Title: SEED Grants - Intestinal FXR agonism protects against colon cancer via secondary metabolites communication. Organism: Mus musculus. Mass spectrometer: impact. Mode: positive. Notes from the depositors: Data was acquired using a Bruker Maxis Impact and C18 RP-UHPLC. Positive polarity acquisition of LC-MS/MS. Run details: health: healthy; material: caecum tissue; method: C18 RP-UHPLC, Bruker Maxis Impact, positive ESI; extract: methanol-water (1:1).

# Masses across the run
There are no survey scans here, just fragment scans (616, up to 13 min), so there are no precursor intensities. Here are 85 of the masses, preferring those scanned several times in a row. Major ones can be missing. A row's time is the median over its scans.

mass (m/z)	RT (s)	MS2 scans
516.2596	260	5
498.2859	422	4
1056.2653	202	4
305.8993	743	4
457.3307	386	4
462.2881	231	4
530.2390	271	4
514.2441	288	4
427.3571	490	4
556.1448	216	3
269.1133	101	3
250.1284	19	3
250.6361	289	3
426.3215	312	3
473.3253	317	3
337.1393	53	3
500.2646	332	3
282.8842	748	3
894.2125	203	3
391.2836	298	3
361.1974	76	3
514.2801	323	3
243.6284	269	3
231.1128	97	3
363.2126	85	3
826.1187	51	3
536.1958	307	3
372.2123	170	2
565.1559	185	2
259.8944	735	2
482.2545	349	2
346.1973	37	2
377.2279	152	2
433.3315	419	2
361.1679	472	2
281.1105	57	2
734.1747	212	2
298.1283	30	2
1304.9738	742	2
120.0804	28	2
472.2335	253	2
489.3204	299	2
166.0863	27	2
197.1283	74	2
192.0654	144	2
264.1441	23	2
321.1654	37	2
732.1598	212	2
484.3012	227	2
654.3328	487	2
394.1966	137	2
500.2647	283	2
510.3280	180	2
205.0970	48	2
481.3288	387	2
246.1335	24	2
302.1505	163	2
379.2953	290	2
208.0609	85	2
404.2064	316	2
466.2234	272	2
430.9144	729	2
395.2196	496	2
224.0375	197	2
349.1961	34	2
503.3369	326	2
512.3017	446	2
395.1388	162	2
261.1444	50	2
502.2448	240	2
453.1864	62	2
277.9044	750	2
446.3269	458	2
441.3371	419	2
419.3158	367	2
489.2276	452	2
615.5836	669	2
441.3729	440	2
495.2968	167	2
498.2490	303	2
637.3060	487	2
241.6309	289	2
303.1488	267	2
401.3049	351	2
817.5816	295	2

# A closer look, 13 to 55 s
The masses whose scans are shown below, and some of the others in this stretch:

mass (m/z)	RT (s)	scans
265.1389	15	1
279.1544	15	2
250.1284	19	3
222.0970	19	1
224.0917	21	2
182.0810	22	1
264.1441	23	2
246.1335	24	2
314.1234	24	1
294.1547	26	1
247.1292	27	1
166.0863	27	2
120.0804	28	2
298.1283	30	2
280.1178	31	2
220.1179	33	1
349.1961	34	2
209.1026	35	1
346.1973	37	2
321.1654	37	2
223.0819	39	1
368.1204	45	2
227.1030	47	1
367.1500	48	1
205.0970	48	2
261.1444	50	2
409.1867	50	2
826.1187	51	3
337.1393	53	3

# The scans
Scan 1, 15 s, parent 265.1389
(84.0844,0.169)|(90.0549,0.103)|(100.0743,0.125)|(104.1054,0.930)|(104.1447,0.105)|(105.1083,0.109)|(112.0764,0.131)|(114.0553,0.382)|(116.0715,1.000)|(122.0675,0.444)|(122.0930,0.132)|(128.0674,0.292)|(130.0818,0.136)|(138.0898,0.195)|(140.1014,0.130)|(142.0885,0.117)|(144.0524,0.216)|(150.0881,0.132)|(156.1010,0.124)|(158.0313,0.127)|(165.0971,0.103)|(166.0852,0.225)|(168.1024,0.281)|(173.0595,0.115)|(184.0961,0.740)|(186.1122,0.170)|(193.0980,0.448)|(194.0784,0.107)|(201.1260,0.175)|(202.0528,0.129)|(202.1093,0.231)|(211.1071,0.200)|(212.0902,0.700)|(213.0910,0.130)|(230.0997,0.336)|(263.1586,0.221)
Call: Tentative composition C10H21N2O6+. A better scan would help confirm this.

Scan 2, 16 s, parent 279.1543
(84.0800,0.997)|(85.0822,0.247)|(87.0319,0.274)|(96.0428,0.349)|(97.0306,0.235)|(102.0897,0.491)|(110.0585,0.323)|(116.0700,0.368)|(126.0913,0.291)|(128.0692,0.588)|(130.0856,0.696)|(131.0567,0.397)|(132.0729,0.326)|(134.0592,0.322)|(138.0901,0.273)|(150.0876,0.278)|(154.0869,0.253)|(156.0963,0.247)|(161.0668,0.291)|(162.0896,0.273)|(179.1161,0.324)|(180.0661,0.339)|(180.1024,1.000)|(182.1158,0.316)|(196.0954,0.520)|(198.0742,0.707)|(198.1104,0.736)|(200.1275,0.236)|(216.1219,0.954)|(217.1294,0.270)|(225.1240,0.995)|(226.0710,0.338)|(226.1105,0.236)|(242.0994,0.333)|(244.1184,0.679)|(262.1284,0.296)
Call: Ion C11H23N2O6+, likely [M+H]+ of C11H22N2O6; structure open. Class: Carboxylic acids and derivatives.
Candidates for C11H22N2O6 [M+H]+, with the chance of each: NC(CCCCNCC(=O)C(O)C(O)CO)C(=O)O 35%; NC(CCCCNCC1(O)OCC(O)C1O)C(=O)O 11%; not listed 54%

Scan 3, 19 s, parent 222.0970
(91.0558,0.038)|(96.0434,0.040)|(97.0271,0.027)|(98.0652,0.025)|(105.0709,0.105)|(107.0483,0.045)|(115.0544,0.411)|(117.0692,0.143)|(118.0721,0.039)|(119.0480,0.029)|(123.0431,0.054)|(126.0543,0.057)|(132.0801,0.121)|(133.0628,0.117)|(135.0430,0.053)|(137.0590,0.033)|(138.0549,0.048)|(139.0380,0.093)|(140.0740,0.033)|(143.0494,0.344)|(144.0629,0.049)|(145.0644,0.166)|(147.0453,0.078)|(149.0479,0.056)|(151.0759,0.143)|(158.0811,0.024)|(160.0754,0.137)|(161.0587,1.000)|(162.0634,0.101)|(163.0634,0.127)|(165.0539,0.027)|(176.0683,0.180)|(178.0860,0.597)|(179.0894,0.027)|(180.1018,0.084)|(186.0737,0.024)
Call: Composition C8H16NO6+; not identified further. A better scan would help confirm this. Much of the strong signal is not assigned to this ion.

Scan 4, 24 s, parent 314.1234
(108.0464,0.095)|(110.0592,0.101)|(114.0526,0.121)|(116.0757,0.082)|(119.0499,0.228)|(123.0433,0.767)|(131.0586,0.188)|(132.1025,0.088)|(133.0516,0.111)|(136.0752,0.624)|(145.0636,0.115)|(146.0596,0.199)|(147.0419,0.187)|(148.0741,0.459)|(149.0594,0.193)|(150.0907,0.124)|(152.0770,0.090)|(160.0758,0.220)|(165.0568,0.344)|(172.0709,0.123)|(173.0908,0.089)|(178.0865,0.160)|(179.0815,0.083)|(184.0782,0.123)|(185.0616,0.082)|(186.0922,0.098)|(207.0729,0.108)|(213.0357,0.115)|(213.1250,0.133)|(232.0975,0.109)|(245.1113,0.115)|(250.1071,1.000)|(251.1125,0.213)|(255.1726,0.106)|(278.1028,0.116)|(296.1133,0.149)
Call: Ion C14H20NO7+, likely [M+H]+ of C14H19NO7; structure open. Class: Carboxylic acids and derivatives.
Candidates for C14H19NO7 [M+H]+, with the chance of each: O=C(O)C(Cc1ccc(O)cc1)NCC1(O)OCC(O)C1O (in silico) 14%; O=C(O)C(Cc1ccc(O)cc1)NCC(=O)C(O)C(O)CO (in silico) 7%; not listed 79%

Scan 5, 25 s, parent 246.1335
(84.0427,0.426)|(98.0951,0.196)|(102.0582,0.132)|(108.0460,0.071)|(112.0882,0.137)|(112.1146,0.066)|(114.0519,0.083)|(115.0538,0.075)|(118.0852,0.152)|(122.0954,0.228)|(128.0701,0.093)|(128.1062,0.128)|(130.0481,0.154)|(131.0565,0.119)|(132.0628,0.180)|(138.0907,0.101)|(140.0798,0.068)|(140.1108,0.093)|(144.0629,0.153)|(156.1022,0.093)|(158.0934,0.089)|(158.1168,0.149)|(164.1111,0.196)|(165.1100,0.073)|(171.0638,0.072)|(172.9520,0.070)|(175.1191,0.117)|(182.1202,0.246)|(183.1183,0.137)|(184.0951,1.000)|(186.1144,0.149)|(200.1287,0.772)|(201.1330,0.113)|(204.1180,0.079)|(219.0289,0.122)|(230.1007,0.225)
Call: Tentative composition C11H20NO5+.

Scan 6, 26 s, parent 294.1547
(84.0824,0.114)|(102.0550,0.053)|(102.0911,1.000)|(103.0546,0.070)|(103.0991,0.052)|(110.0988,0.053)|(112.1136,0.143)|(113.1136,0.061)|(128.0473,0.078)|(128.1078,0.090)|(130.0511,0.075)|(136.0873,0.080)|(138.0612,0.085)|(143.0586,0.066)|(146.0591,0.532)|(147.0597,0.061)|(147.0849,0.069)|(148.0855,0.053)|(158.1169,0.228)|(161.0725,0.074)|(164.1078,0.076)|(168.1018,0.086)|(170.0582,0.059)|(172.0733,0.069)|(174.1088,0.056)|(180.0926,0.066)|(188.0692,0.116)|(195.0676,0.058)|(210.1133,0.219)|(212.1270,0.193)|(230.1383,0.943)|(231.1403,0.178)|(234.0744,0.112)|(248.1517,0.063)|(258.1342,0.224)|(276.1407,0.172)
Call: Composition C12H24NO7+; not identified further. Class: Carboxylic acids and derivatives.

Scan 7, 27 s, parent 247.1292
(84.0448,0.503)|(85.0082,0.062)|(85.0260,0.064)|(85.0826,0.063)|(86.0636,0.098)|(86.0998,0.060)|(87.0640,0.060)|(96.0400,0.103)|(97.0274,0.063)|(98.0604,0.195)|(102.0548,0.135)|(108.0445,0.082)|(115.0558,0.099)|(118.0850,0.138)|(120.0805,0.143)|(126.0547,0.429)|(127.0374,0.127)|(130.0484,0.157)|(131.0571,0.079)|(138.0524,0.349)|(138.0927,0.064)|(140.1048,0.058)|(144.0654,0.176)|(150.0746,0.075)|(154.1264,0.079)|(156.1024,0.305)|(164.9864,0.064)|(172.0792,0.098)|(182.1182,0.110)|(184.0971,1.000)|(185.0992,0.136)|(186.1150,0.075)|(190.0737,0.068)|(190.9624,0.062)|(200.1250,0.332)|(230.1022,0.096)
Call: Ion C10H19N2O5+, likely [M+H]+ of C10H18N2O5; structure open.
Candidates for C10H18N2O5 [M+H]+, with the chance of each: gamma-glutamylvaline, CC(C)C(NC(=O)CCC(N)C(=O)O)C(=O)O 34%; 2-amino-5-[[(1S)-1-carboxybutyl]amino]-5-oxopentanoic acid, CCCC(NC(=O)CCC(N)C(=O)O)C(=O)O 6%; not listed 60%

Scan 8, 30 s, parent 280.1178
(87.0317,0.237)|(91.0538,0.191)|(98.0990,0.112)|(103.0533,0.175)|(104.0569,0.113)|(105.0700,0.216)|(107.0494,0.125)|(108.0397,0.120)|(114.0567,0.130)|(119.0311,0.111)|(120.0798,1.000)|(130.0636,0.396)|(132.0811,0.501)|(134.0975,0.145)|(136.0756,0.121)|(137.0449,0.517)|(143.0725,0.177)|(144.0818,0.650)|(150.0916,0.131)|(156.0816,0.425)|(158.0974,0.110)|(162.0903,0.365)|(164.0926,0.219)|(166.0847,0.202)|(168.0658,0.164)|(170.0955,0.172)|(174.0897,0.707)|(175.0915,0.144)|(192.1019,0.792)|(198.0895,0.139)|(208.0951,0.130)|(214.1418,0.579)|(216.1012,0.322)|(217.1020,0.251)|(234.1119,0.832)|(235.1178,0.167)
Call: Ion C14H18NO5+, likely [M+H]+ of C14H17NO5; structure open. A better scan would help confirm this.

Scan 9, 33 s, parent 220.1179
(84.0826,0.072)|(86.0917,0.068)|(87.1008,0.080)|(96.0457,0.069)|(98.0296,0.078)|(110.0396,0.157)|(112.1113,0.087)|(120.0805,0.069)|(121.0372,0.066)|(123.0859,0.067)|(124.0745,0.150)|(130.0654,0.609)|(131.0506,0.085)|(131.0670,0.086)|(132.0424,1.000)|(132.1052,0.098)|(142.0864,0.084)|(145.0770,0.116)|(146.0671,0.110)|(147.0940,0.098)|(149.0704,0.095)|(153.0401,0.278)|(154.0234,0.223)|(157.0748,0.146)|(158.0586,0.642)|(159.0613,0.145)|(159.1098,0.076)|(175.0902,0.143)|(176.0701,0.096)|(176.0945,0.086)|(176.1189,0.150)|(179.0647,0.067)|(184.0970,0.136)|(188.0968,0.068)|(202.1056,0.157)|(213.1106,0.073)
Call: Composition C9H18NO5+; not identified further.

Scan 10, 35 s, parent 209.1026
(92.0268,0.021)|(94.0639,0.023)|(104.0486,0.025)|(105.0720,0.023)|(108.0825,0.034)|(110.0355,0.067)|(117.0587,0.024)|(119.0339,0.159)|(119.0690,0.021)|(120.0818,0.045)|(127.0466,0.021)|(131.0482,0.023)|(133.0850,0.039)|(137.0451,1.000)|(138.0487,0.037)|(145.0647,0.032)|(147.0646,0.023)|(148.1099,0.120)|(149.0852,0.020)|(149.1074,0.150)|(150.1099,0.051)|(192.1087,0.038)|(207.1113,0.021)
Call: Ion C9H13N4O2+, likely [M+H]+ of C9H12N4O2; structure open. A better scan would help confirm this.

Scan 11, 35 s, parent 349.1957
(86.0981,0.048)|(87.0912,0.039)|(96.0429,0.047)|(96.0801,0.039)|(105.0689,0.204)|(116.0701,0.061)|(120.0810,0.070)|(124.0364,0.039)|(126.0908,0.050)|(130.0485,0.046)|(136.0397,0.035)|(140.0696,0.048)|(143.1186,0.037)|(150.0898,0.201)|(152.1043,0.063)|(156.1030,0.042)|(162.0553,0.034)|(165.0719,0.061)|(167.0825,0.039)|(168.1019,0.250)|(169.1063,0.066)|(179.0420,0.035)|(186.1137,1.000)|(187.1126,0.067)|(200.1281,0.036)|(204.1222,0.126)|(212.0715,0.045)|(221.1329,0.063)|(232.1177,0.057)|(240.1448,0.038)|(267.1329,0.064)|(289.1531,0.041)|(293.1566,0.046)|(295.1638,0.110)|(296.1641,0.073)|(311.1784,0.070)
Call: Tentative composition C15H29N2O7+. A better scan would help confirm this.

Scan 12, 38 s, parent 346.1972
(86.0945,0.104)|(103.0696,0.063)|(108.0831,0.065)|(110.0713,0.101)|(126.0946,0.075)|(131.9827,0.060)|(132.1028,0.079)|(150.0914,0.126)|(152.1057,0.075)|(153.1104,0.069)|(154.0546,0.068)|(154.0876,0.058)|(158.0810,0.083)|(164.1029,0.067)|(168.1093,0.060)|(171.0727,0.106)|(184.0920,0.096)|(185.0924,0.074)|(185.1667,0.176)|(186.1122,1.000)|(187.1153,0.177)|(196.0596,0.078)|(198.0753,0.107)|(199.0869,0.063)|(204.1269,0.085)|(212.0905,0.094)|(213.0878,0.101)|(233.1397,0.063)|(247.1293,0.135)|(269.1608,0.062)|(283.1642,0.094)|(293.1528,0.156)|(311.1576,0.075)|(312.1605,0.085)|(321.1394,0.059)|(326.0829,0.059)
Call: Tentative composition C15H28N3O6+. This spectrum alone may not be enough to confirm it.

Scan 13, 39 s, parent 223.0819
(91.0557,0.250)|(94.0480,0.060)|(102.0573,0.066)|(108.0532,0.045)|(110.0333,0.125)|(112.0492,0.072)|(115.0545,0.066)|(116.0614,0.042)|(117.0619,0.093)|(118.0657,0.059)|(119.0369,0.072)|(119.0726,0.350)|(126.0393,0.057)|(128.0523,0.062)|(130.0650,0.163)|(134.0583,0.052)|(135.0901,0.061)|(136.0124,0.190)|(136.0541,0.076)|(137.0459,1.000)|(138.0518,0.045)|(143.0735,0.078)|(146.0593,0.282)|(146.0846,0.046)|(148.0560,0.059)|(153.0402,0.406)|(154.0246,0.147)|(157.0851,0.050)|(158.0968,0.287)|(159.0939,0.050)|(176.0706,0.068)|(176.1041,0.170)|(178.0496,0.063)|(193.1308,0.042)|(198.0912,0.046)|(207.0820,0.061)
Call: Tentative composition C9H11N4O3+.

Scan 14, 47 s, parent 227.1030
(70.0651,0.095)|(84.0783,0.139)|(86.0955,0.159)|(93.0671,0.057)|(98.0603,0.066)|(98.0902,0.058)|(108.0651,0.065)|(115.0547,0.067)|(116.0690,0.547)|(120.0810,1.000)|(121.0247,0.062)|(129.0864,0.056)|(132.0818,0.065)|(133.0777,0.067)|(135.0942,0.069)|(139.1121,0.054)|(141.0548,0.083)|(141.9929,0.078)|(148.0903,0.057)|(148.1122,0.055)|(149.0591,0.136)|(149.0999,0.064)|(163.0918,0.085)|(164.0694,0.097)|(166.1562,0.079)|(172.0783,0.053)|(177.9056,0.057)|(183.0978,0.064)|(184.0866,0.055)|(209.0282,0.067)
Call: Tentative composition C10H15N2O4+.

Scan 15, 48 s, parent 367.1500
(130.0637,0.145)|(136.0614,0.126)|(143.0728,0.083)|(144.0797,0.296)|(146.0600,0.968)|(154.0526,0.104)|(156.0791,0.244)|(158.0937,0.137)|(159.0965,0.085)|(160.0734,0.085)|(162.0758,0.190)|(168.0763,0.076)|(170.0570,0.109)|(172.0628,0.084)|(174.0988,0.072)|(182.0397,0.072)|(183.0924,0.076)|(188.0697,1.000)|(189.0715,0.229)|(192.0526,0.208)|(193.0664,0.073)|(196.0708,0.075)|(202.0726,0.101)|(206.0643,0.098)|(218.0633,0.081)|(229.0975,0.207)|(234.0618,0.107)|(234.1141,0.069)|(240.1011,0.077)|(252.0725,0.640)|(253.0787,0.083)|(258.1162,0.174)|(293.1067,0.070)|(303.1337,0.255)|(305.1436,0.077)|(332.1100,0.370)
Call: Likely 1-beta-D-Glucopyranosyl-L-tryptophan, NC(Cc1cn(C2OC(CO)C(O)C(O)C2O)c2ccccc12)C(=O)O or a close isomer (C17H22N2O7, [M+H]+).
Candidates for C17H22N2O7 [M+H]+, with the chance of each: 1-beta-D-Glucopyranosyl-L-tryptophan, NC(Cc1cn(C2OC(CO)C(O)C(O)C2O)c2ccccc12)C(=O)O 46%; Tryptophan 2-C-mannoside, NC(Cc1c(C2OC(CO)C(O)C(O)C2O)[nH]c2ccccc12)C(=O)O 9%; NC(Cc1c[nH]c2ccccc12)C(=O)OC1C(O)OC(CO)C(O)C1O 4%; not listed 41%

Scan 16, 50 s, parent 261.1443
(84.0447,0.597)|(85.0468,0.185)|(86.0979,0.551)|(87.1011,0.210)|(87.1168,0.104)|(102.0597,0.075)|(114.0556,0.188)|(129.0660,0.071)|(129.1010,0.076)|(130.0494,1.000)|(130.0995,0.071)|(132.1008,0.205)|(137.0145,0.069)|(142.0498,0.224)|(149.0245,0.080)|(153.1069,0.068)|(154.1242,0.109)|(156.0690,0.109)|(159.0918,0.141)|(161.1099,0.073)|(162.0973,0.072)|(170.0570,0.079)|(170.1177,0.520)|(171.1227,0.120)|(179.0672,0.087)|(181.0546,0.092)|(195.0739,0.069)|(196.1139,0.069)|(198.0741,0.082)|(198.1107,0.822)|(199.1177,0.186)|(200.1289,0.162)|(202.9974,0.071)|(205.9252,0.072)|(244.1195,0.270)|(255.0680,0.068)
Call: [M+H]+ of C11H20N2O5; a weak lead is gamma-Glutamylleucine, CC(C)CC(NC(=O)CCC(N)C(=O)O)C(=O)O or something close to it.
Candidates for C11H20N2O5 [M+H]+, with the chance of each: gamma-Glutamylleucine, CC(C)CC(NC(=O)CCC(N)C(=O)O)C(=O)O 41%; gamma-Glu-Ile, CCC(C)C(NC(=O)CCC(N)C(=O)O)C(=O)O 30%; Glu-Leu, CC(C)CC(NC(=O)C(N)CCC(=O)O)C(=O)O 5%; not listed 24%

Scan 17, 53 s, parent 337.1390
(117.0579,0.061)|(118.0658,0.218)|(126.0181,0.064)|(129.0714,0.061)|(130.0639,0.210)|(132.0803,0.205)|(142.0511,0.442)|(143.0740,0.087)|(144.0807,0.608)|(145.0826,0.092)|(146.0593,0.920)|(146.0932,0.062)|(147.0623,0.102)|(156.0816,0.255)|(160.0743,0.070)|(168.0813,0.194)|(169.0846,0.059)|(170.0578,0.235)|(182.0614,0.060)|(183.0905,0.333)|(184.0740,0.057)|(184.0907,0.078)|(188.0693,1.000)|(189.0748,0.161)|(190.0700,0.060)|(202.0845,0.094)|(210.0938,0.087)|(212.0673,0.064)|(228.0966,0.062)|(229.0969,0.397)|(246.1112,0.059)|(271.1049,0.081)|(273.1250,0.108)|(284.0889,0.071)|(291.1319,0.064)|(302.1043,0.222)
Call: Ion C16H21N2O6+, likely [M+H]+ of C16H20N2O6; structure open. A better scan would help confirm this.

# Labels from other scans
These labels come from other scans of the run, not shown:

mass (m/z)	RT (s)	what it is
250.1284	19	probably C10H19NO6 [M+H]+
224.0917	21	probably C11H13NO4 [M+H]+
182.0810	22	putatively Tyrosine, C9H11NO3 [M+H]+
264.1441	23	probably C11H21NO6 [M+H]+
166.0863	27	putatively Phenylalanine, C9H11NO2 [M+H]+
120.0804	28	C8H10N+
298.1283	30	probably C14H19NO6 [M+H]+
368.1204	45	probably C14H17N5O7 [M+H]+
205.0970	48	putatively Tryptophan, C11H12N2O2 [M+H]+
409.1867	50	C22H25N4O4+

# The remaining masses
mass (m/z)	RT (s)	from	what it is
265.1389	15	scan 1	tentatively C10H21N2O6+
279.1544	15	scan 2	probably C11H22N2O6 [M+H]+
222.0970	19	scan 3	probably C8H16NO6+ (the spectrum may be mixed)
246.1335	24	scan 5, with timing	probably [M+H-H2O]+ of the molecule that gives 264.1441 (C11H21NO6)
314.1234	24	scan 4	probably C14H19NO7 [M+H]+
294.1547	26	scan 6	C12H24NO7+
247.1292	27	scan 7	probably C10H18N2O5 [M+H]+
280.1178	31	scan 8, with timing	probably [M+H-H2O]+ of the molecule that gives 298.1283 (C14H19NO6)
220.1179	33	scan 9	probably C9H18NO5+
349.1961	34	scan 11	tentatively C15H29N2O7+
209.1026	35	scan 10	probably C9H12N4O2 [M+H]+
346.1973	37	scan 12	tentatively C15H28N3O6+
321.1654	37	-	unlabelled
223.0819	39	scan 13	tentatively C9H11N4O3+
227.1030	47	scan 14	tentatively C10H15N2O4+
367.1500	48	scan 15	likely 1-beta-D-Glucopyranosyl-L-tryptophan or an isomer, C17H22N2O7 [M+H]+
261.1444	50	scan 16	tentatively gamma-Glutamylleucine or an isomer, C11H20N2O5 [M+H]+
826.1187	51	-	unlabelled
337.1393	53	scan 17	probably C16H20N2O6 [M+H]+

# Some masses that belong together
- At 23 s, 2 masses probably come from one molecule, C11H21NO6: 264.1441 [M+H]+ and 246.1335 [M+H-H2O]+.
- At 30 s, 2 masses probably come from one molecule, C14H19NO6: 298.1283 [M+H]+ and 280.1178 [M+H-H2O]+.